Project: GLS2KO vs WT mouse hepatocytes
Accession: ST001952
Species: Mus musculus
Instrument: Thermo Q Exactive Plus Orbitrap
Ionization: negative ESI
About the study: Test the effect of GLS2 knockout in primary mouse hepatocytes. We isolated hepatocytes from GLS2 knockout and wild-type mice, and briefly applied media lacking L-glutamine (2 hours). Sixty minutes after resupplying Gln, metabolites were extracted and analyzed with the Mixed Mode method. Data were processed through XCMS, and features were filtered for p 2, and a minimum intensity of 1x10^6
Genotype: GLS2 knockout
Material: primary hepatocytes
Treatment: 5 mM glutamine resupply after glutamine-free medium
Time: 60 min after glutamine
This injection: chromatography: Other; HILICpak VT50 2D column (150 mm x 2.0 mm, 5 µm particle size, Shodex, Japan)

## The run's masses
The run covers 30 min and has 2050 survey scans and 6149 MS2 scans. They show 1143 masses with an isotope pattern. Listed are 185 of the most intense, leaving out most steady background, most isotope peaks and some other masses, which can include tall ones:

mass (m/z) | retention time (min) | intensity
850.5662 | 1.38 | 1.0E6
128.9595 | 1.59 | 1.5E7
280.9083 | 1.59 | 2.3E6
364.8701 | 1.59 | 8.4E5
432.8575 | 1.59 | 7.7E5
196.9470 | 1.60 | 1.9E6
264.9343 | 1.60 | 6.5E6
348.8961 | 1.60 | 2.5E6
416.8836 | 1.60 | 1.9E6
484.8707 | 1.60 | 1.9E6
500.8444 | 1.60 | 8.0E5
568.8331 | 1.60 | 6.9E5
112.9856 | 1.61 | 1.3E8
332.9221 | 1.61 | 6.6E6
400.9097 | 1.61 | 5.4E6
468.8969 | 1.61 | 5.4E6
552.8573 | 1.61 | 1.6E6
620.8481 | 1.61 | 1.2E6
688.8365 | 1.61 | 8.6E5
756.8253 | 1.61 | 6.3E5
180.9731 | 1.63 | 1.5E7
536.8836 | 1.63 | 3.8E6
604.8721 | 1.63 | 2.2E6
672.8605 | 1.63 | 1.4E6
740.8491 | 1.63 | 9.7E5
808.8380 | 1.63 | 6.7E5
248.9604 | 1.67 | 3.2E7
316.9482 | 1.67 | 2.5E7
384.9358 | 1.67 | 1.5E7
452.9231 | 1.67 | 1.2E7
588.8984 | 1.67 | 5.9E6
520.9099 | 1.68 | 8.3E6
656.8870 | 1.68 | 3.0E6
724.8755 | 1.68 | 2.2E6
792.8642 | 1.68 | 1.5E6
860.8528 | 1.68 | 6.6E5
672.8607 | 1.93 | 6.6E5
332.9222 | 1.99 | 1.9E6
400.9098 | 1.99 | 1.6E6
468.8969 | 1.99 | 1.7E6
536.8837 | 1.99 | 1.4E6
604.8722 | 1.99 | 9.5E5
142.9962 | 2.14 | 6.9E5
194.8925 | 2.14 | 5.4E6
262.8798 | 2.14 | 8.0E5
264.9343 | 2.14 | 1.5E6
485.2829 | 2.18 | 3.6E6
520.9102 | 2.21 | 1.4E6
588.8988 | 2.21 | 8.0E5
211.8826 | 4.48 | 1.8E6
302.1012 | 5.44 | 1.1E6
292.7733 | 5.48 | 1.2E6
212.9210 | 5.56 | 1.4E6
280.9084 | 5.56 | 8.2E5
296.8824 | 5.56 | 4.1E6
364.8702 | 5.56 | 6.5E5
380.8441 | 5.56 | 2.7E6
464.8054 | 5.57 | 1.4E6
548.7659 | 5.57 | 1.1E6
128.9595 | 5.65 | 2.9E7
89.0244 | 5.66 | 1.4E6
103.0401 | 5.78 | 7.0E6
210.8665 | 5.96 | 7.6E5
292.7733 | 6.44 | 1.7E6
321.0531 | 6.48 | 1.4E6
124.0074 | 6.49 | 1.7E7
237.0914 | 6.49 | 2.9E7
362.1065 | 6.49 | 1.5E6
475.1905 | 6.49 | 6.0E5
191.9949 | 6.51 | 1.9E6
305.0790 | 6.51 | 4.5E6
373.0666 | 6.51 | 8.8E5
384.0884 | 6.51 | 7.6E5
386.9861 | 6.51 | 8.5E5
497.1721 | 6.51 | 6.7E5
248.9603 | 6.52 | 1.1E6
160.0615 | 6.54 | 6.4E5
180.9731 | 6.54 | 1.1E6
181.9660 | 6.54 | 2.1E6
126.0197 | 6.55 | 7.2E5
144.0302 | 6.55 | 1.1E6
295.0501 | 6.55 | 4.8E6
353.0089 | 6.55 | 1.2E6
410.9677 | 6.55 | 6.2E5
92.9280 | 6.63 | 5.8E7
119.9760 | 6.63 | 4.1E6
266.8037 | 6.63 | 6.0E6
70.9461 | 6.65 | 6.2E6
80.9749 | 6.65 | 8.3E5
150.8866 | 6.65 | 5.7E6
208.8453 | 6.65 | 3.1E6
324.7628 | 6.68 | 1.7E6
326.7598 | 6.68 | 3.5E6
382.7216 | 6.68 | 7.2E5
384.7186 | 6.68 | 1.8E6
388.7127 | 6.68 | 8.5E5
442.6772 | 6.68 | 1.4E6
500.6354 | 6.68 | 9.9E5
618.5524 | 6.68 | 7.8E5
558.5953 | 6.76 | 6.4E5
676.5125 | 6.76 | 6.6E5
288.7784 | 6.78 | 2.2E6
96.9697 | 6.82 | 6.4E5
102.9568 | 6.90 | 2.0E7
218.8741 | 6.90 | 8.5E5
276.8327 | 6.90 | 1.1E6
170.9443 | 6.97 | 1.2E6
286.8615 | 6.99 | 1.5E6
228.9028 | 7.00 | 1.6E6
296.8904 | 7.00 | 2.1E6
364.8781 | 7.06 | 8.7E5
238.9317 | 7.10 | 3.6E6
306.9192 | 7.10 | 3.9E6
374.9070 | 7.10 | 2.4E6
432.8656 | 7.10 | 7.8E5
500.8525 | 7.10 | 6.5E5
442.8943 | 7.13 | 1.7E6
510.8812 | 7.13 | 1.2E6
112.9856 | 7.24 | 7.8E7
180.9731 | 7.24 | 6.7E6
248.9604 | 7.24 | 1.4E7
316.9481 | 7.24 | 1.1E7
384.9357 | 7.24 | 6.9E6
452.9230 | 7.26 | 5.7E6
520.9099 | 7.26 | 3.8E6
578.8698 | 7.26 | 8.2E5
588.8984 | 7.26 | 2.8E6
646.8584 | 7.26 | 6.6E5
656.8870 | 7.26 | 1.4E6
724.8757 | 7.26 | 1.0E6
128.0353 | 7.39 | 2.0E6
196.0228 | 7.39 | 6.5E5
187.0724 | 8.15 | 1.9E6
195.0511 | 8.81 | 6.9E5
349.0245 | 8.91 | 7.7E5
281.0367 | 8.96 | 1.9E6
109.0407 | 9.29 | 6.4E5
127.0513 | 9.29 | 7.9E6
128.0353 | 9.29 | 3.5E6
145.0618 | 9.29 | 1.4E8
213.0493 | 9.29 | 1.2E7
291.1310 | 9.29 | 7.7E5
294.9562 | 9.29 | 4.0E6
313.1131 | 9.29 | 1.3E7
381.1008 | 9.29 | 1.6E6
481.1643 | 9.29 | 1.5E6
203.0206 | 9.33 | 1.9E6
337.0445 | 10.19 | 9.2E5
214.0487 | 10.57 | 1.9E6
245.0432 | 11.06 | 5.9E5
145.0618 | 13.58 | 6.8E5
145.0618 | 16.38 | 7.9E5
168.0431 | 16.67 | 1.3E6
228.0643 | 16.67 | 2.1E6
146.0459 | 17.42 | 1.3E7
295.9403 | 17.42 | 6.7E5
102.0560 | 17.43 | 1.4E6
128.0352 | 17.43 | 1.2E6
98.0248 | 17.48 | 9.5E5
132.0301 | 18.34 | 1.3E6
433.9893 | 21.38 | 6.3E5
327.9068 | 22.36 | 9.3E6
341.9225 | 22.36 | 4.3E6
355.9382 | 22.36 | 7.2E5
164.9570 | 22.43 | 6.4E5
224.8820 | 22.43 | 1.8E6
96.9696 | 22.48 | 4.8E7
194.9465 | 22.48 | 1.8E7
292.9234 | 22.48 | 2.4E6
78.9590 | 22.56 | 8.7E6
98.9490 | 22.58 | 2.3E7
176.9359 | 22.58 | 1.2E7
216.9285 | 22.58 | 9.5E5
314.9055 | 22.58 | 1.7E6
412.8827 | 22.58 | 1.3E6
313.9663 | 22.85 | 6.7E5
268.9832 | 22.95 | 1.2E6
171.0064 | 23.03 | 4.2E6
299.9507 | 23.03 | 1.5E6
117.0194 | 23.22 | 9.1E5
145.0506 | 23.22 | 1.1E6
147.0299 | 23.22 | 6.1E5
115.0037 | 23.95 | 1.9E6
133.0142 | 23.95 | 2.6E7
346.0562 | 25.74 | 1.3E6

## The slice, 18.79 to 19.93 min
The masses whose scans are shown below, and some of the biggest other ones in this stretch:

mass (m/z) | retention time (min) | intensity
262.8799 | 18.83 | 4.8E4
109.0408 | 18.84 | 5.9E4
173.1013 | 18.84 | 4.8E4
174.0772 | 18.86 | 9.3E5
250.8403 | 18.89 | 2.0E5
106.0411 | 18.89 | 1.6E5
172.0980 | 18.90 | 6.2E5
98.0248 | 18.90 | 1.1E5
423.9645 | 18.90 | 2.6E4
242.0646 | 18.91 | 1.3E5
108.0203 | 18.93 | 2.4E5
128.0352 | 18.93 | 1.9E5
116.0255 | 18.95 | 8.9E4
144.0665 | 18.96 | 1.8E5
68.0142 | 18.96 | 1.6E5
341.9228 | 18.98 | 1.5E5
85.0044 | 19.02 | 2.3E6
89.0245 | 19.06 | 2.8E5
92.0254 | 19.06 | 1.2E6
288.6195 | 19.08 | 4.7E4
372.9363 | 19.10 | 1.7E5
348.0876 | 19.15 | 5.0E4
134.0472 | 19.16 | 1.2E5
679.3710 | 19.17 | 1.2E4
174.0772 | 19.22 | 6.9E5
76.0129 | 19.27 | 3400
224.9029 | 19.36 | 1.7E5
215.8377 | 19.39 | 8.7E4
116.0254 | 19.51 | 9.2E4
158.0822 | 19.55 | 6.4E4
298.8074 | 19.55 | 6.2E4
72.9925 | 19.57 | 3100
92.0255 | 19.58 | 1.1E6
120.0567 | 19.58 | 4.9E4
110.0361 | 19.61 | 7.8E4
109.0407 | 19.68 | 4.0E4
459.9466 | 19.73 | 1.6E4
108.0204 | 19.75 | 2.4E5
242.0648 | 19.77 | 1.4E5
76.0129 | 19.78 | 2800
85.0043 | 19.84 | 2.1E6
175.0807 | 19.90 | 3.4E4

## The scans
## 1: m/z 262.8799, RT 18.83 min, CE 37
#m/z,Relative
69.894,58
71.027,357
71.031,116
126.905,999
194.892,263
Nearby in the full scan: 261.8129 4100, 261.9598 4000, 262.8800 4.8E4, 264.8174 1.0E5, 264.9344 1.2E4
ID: Likely inorganic or metal-containing ion. Estimated probability 0.80.

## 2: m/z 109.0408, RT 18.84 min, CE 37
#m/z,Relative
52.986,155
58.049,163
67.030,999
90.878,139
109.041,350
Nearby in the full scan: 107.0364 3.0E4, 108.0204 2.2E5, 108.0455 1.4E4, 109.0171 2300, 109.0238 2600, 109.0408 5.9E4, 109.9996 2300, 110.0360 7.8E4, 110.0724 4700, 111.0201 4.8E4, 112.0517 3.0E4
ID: Ion C5H5N2O-, likely [M-H]- of C5H6N2O; structure open. Estimated probability 0.98.
Chance of each structure for C5H6N2O [M-H]-:
- 1-Acetylimidazole, CC(=O)n1ccnc1 0.34
- 1-imidazol-1-ylethenol, C=C(O)n1ccnc1 0.04
- other 0.62
Fragment ions:
- 67.030: C3H3N2- loss of C2H2O
- 109.041: C5H5N2O- (precursor)

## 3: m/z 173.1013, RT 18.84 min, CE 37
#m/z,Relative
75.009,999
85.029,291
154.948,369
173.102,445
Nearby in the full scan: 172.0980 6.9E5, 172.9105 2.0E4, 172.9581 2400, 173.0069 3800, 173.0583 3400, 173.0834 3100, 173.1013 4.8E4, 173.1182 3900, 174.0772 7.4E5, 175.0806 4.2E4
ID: Ion C8H14NO3-, likely [M-H]- of C8H15NO3; structure open. The selected precursor is its M+1 isotope peak. Estimated probability 0.92.

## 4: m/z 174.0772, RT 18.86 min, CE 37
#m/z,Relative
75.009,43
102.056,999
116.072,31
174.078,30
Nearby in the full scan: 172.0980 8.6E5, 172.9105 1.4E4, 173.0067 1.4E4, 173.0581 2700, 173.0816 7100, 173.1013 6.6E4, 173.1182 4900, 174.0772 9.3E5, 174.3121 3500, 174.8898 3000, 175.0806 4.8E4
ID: Ion C7H12NO4-, likely [M-H]- of C7H13NO4; structure open. Estimated probability 0.98. Class: Carboxylic acids and derivatives.
Fragment ions:
- 75.009: C2H3O3- loss of C5H9NO
- 102.056: C4H8NO2- loss of C3H4O2
- 174.078: C7H12NO4- (precursor)

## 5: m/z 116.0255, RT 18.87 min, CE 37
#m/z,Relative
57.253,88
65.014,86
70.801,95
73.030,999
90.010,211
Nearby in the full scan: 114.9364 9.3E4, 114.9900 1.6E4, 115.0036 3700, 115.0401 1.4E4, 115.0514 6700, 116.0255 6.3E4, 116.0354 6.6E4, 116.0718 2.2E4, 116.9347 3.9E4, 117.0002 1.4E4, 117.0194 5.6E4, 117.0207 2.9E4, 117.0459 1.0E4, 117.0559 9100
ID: Tentative composition C6H2N3-. Much of the strong signal is not assigned to this ion. The spectrum may be mixed.

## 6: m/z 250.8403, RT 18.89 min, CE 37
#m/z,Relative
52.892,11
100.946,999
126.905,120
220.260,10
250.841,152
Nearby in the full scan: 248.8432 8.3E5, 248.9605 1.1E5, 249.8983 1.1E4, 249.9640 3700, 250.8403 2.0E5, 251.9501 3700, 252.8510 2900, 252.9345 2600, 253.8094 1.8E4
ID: Likely inorganic or metal-containing ion. Estimated probability 0.65.

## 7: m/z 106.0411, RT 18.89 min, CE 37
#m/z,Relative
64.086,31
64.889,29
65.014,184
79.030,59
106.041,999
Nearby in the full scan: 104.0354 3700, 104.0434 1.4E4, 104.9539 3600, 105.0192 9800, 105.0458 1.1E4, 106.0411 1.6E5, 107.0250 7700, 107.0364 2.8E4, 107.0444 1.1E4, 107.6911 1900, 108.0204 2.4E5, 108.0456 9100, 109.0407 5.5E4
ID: Ion C5H4N3-, likely [M-H]- of C5H5N3; structure open. Estimated probability 0.95.
Chance of each structure for C5H5N3 [M-H]-:
- 5H-imidazo[1,2-b]pyrazole, c1cn2[nH]ccc2n1 0.21
- 5-methyl-1H-pyrazole-3-carbonitrile, Cc1cc(C#N)n[nH]1 0.04
- other 0.75
Fragment ions:
- 65.014: C3HN2- loss of C2H3N
- 79.030: C4H3N2- loss of HCN
- 106.041: C5H4N3- (precursor)

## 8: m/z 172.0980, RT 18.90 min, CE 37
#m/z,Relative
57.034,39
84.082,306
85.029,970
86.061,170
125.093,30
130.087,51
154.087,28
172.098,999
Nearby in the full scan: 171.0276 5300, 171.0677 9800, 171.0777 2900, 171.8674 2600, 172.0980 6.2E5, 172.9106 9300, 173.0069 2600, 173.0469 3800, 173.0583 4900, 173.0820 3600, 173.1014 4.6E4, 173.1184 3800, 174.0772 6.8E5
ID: Ion C8H14NO3-, likely [M-H]- of C8H15NO3; structure open. Estimated probability 0.99.
Chance of each structure for C8H15NO3 [M-H]-:
- CC(C)(C(=O)O)N1CCOCC1 0.33
- other 0.67
Fragment ions:
- 57.034: C3H5O-
- 84.082: C5H10N- loss of C3H4O3
- 85.029: C4H5O2- loss of C4H9NO
- 86.061: C4H8NO- loss of C4H6O2
- 130.087: C6H12NO2- loss of C2H2O
- 172.098: C8H14NO3- (precursor)

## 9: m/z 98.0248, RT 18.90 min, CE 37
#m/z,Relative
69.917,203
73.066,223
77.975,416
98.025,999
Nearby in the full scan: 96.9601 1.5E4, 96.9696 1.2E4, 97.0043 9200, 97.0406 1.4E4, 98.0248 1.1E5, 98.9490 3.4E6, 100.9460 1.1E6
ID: Composition C4H4NO2-; not identified further.

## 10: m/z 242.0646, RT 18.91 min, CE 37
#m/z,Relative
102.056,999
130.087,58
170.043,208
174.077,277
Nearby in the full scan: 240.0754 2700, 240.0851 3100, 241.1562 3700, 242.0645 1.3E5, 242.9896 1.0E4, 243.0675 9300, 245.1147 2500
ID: Ion C8H13NNaO6-, likely [M-H+HCOONa]- of C7H13NO4; structure open. Estimated probability 0.92. Class: Carboxylic acids and derivatives. This ion alone may not settle the call.
Fragment ions:
- 102.056: C4H8NO2-
- 130.087: C6H12NO2-
- 170.043: C5H9NNaO4- loss of C3H4O2
- 174.077: C7H12NO4- loss of CHNaO2

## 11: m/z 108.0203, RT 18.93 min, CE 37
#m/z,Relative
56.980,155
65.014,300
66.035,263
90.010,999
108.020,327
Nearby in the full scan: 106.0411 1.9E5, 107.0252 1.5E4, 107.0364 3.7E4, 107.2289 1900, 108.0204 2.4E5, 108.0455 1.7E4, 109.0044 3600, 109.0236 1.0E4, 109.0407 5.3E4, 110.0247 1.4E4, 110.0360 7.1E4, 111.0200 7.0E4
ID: Ion C4H2N3O-, likely [M-H]- of C4H3N3O; structure open. Estimated probability 0.98.
Chance of each structure for C4H3N3O [M-H]-:
- 2-[amino(hydroxy)methylidene]propanedinitrile, N#CC(C#N)=C(N)O 0.20
- N#CCC(C#N)=NO (in silico) 0.11
- 2-[(hydroxyamino)methylidene]propanedinitrile, N#CC(C#N)=CNO 0.07
- other 0.62
Fragment ions:
- 65.014: C3HN2- loss of HNCO
- 90.010: C4N3- loss of H2O
- 108.020: C4H2N3O- (precursor)

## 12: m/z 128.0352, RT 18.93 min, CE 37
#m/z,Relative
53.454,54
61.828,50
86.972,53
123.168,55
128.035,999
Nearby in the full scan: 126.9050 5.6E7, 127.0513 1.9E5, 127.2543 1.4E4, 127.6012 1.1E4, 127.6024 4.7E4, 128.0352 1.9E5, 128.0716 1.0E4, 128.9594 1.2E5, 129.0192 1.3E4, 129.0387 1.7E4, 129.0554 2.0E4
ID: Tentative composition C5H6NO3-. This ion alone may not settle the call.

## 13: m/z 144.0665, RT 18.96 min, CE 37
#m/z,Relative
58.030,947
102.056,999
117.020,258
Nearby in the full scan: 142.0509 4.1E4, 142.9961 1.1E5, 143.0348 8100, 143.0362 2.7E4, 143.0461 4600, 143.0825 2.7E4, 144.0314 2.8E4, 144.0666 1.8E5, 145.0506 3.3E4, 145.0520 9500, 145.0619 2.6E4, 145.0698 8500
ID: Ion C6H10NO3-, likely [M-H]- of C6H11NO3; structure open. Estimated probability 1.00. Class: Carboxylic acids and derivatives.
Chance of each structure for C6H11NO3 [M-H]-:
- 4-acetamidobutanoate, CC(=O)NCCCC(=O)O 0.31
- 3-acetamidobutanoic acid, CC(=O)NC(C)CC(=O)O 0.12
- 2-acetamidobutanoic acid, CCC(NC(C)=O)C(=O)O 0.06
- other 0.51
Fragment ions:
- 58.030: C2H4NO- loss of C4H6O2
- 102.056: C4H8NO2- loss of C2H2O

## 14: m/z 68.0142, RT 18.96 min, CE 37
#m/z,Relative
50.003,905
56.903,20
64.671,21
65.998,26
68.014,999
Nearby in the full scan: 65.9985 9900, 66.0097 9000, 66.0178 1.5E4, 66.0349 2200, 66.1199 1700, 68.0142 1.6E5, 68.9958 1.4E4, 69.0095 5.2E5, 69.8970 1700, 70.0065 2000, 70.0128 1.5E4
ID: Ion C3H2NO-, likely [M-H]- of C3H3NO; structure open. Estimated probability 0.91.
Fragment ions:
- 50.003: C3N- loss of H2O
- 68.014: C3H2NO- (precursor)

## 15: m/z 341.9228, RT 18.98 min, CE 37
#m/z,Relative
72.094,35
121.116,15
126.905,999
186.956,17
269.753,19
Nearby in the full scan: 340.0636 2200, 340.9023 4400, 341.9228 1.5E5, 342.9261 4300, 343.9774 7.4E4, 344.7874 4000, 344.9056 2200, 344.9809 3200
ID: Likely inorganic or metal-containing ion. Estimated probability 0.65.

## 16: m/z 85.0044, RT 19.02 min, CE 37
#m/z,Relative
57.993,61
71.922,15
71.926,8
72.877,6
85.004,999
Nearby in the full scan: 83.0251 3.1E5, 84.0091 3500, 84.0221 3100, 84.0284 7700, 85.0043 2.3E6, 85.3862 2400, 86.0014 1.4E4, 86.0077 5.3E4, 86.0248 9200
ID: Ion C2HN2O2-, likely [M-H]- of C2H2N2O2; structure open. Estimated probability 0.93.
Fragment ions:
- 57.993: CNO2- loss of HCN
- 85.004: C2HN2O2- (precursor)

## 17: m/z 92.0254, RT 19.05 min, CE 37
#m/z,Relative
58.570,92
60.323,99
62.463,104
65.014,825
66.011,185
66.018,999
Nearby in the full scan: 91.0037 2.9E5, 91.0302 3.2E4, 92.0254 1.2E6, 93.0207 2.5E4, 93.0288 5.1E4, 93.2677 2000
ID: Ion C4H2N3-, likely [M-H]- of C4H3N3; structure open. Much of the strong signal is not assigned to this ion.

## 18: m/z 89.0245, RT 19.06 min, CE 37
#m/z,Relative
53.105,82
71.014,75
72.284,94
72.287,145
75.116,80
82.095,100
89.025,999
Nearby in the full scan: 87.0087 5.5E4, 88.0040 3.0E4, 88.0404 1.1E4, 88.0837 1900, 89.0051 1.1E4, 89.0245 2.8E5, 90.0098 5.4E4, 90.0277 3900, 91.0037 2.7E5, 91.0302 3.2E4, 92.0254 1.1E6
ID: Tentative composition C3H5O3-.

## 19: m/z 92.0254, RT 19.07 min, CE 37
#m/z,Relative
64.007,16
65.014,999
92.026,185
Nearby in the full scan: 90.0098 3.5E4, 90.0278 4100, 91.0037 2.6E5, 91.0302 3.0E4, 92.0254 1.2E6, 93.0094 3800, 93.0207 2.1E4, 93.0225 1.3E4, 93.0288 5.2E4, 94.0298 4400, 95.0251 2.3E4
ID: Ion C4H2N3-, likely [M-H]- of C4H3N3; structure open. Estimated probability 0.99. Class: Organonitrogen compounds.
Chance of each structure for C4H3N3 [M-H]-:
- 2-(aminomethylidene)propanedinitrile, N#CC(C#N)=CN 0.29
- 2-aminobut-2-enedinitrile, N#CC=C(N)C#N 0.05
- 1H-pyrazole-4-carbonitrile, N#Cc1cn[nH]c1 0.04
- other 0.62
Fragment ions:
- 65.014: C3HN2- loss of HCN
- 92.026: C4H2N3- (precursor)

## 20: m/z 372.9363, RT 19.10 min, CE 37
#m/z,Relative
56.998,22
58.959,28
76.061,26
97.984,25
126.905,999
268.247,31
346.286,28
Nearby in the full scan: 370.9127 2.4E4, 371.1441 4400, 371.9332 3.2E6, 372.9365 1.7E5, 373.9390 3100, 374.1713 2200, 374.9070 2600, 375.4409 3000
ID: Likely inorganic or metal-containing ion. Estimated probability 0.65.

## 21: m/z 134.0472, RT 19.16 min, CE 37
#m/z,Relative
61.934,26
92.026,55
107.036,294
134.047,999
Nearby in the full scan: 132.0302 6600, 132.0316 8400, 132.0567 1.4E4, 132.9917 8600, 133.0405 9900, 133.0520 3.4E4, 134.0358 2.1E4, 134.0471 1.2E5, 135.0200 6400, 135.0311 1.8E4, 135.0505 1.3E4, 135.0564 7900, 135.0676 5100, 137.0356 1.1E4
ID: Composition C5H4N5-; not identified further. Estimated probability 1.00.
Fragment ions:
- 92.026: C4H2N3- loss of CH2N2
- 107.036: C4H3N4- loss of HCN
- 134.047: C5H4N5- (precursor)

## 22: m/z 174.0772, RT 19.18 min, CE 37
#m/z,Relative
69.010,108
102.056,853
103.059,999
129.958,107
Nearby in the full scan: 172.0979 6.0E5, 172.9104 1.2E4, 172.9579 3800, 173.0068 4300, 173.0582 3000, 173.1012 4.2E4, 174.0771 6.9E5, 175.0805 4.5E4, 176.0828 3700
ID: Ion C7H12NO4-, likely [M-H]- of C7H13NO4; structure open. Much of the strong signal is not assigned to this ion.

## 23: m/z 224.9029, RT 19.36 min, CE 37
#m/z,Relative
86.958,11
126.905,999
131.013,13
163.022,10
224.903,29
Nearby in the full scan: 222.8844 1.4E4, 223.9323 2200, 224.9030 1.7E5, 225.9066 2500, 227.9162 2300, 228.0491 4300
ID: Likely inorganic or metal-containing ion. Estimated probability 0.65.

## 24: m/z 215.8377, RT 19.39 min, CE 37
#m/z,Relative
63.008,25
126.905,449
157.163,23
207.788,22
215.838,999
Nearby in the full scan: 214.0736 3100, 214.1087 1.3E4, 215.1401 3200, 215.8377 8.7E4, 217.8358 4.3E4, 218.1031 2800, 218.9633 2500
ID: Likely inorganic or metal-containing ion. Estimated probability 0.65.

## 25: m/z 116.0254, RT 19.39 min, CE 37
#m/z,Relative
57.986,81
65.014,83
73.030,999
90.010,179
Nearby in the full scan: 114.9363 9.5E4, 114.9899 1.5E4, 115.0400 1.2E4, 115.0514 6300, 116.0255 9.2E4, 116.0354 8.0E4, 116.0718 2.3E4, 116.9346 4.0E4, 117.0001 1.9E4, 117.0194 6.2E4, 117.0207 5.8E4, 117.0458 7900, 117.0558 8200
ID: Tentative composition C6H2N3-. Much of the strong signal is not assigned to this ion. The spectrum may be mixed.

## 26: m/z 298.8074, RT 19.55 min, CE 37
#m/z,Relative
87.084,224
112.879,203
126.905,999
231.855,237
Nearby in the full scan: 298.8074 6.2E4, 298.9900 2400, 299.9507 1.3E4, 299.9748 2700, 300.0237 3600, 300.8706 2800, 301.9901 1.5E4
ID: Likely inorganic or metal-containing ion. Estimated probability 0.65.

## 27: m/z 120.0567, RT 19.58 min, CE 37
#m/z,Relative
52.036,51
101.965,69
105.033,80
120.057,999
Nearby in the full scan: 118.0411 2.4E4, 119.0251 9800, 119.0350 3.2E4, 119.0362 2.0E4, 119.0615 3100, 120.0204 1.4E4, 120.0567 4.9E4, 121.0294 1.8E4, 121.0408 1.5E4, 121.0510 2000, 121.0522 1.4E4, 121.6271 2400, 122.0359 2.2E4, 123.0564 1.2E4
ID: Ion C6H6N3-, likely [M-H]- of C6H7N3; structure open.

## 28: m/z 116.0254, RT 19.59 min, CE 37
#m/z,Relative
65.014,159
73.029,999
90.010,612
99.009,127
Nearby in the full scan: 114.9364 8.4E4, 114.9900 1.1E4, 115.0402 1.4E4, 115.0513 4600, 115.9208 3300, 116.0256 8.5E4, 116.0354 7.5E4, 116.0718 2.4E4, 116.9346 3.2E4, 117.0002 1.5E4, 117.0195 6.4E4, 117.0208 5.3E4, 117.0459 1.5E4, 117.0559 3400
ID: Composition C6H2N3-; not identified further. A better scan would help confirm this. Much of the strong signal is not assigned to this ion. The spectrum may be mixed.

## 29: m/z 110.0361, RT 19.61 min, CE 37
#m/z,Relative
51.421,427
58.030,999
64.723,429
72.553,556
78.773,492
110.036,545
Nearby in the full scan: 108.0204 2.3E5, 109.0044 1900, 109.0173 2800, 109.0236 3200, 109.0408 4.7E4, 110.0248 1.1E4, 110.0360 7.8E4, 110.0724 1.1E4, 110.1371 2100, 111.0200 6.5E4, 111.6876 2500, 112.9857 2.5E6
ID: Tentative composition C4H4N3O-. This ion alone may not settle the call. Much of the strong signal is not assigned to this ion.

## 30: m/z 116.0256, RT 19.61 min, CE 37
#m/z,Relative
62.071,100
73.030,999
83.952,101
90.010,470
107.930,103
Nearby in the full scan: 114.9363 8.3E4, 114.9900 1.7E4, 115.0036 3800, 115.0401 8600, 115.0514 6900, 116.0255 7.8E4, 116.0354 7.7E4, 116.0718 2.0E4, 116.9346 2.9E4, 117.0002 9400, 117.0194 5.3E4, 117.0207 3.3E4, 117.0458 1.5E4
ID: Composition C6H2N3-; not identified further. A better scan would help confirm this. Much of the strong signal is not assigned to this ion. The spectrum may be mixed.

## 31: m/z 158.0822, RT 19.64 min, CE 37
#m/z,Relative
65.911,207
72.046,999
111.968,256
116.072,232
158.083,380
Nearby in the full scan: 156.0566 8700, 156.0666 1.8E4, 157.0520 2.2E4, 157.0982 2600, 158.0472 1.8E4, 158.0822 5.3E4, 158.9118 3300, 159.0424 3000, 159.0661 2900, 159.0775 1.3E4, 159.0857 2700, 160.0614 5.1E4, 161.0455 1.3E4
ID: Ion C7H12NO3-, likely [M-H]- of C7H13NO3; structure open. Estimated probability 0.72.
Chance of each structure for C7H13NO3 [M-H]-:
- 3-[acetyl(methyl)amino]-2-methylpropanoic acid, CC(=O)N(C)CC(C)C(=O)O 0.11
- other 0.89
Fragment ions:
- 72.046: C3H6NO- loss of C4H6O2
- 116.072: C5H10NO2- loss of C2H2O
- 158.083: C7H12NO3- (precursor)

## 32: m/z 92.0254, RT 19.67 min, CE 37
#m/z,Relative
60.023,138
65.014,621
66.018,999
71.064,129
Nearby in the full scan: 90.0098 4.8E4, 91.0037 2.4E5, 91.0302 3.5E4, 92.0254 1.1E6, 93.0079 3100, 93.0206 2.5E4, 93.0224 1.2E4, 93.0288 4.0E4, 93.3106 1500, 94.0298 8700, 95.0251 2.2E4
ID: Ion C4H2N3-, likely [M-H]- of C4H3N3; structure open. Much of the strong signal is not assigned to this ion.

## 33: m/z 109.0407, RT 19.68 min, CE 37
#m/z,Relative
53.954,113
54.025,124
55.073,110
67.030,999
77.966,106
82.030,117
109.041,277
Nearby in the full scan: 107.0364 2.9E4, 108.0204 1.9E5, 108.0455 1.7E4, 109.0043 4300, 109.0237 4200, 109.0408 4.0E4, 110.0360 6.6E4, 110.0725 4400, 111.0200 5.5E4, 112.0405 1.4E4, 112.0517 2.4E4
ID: Losses from the precursor: HCN to 82.030, C2H2O to 67.030. Tentative formulas, best first: C5H5N2O-, score 0.60. If right, neutral C5H6N2O, [M-H]-. If C5H5N2O-: fragment formulas: 82.030 C4H4NO-, 67.030 C3H3N2-.

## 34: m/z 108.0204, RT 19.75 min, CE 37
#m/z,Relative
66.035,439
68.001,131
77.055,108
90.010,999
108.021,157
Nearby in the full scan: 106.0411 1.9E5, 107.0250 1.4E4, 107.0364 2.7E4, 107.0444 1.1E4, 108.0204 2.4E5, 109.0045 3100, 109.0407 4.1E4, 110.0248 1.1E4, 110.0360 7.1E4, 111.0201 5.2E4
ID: Ion C4H2N3O-, likely [M-H]- of C4H3N3O; structure open. Estimated probability 0.79.
Fragment ions:
- 68.001: C2N2O-•
- 90.010: C4N3- loss of H2O
- 108.021: C4H2N3O- (precursor)

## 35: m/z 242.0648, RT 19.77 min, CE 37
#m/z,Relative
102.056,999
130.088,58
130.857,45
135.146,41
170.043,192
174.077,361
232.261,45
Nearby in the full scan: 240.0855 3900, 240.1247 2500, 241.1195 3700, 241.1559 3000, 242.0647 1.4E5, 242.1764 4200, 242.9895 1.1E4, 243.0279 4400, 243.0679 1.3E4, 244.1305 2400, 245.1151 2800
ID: No confident match or formula.

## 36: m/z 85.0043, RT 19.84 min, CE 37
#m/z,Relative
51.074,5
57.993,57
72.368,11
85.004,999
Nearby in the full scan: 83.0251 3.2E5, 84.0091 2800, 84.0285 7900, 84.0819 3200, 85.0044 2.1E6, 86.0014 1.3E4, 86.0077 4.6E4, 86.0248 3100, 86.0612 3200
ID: Ion C2HN2O2-, likely [M-H]- of C2H2N2O2; structure open. Estimated probability 0.94.
Fragment ions:
- 57.993: CNO2- loss of HCN
- 85.004: C2HN2O2- (precursor)

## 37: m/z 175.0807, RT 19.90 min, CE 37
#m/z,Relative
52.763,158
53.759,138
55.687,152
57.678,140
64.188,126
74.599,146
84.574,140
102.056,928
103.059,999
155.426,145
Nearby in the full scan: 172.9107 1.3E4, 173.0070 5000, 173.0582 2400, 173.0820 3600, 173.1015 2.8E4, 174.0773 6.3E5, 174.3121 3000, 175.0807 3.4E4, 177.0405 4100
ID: Ion C8H15O2S-, likely [M-H]- of C8H16O2S; structure open. Much of the strong signal is not assigned to this ion.

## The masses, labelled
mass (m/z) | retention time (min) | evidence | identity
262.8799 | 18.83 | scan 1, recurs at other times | probably an inorganic or metal-containing ion (perhaps background, or a peak's tail)
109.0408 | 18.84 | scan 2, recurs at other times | probably C5H6N2O [M-H]- (perhaps background, or a peak's tail)
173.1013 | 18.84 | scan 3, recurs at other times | perhaps an isotope peak of C8H14NO3- (perhaps background, or a peak's tail)
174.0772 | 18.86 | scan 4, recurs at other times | probably C7H13NO4 [M-H]- (perhaps background, or a peak's tail)
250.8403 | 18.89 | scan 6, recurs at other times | probably an inorganic or metal-containing ion (perhaps background, or a peak's tail)
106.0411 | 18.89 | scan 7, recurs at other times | probably C5H5N3 [M-H]- (perhaps background, or a peak's tail)
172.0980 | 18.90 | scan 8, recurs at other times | probably C8H15NO3 [M-H]- (perhaps background, or a peak's tail)
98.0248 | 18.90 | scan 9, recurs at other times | probably C4H4NO2- (perhaps background, or a peak's tail)
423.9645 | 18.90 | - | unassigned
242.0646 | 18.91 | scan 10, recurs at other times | probably C7H13NO4 [M-H+HCOONa]- (perhaps background, or a peak's tail)
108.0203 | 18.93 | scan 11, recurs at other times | probably C4H3N3O [M-H]- (perhaps background, or a peak's tail)
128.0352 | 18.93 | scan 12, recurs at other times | tentatively C5H6NO3- (perhaps background, or a peak's tail)
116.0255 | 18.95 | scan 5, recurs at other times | tentatively C6H2N3- (the spectrum may be mixed) (perhaps background, or a peak's tail)
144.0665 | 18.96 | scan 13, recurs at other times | probably C6H11NO3 [M-H]- (perhaps background, or a peak's tail)
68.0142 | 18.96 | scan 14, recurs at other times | probably C3H3NO [M-H]- (perhaps background, or a peak's tail)
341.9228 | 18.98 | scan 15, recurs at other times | probably an inorganic or metal-containing ion (perhaps background, or a peak's tail)
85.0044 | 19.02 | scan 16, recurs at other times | probably C2H2N2O2 [M-H]- (perhaps background, or a peak's tail)
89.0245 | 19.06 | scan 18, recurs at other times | tentatively C3H5O3- (perhaps background, or a peak's tail)
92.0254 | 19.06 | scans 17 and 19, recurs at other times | probably C4H3N3 [M-H]- (the spectrum may be mixed) (perhaps background, or a peak's tail)
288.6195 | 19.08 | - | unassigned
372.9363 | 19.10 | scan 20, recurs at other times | probably an inorganic or metal-containing ion (perhaps background, or a peak's tail)
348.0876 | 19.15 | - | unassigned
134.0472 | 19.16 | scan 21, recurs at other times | C5H4N5- (perhaps background, or a peak's tail)
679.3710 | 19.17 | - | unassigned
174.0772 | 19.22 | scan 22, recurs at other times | probably C7H13NO4 [M-H]- (the spectrum may be mixed) (perhaps background, or a peak's tail)
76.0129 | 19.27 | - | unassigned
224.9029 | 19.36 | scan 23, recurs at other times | probably an inorganic or metal-containing ion (perhaps background, or a peak's tail)
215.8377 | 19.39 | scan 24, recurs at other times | probably an inorganic or metal-containing ion (perhaps background, or a peak's tail)
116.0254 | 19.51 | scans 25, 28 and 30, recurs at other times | tentatively C6H2N3- (the spectrum may be mixed) (perhaps background, or a peak's tail)
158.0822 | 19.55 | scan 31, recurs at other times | probably C7H13NO3 [M-H]- (perhaps background, or a peak's tail)
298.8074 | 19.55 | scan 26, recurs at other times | probably an inorganic or metal-containing ion (perhaps background, or a peak's tail)
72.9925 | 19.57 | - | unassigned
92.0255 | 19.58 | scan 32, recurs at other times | probably C4H3N3 [M-H]- (the spectrum may be mixed) (perhaps background, or a peak's tail)
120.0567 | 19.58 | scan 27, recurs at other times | probably C6H7N3 [M-H]- (perhaps background, or a peak's tail)
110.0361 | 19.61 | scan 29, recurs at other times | tentatively C4H4N3O- (the spectrum may be mixed) (perhaps background, or a peak's tail)
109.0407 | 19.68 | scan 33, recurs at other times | unassigned (perhaps background, or a peak's tail)
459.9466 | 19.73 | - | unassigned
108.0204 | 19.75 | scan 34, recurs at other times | probably C4H3N3O [M-H]- (perhaps background, or a peak's tail)
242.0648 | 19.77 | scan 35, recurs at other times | unassigned (perhaps background, or a peak's tail)
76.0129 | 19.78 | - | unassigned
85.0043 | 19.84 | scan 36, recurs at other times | probably C2H2N2O2 [M-H]- (perhaps background, or a peak's tail)
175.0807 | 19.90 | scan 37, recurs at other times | probably C8H16O2S [M-H]- (the spectrum may be mixed) (perhaps background, or a peak's tail)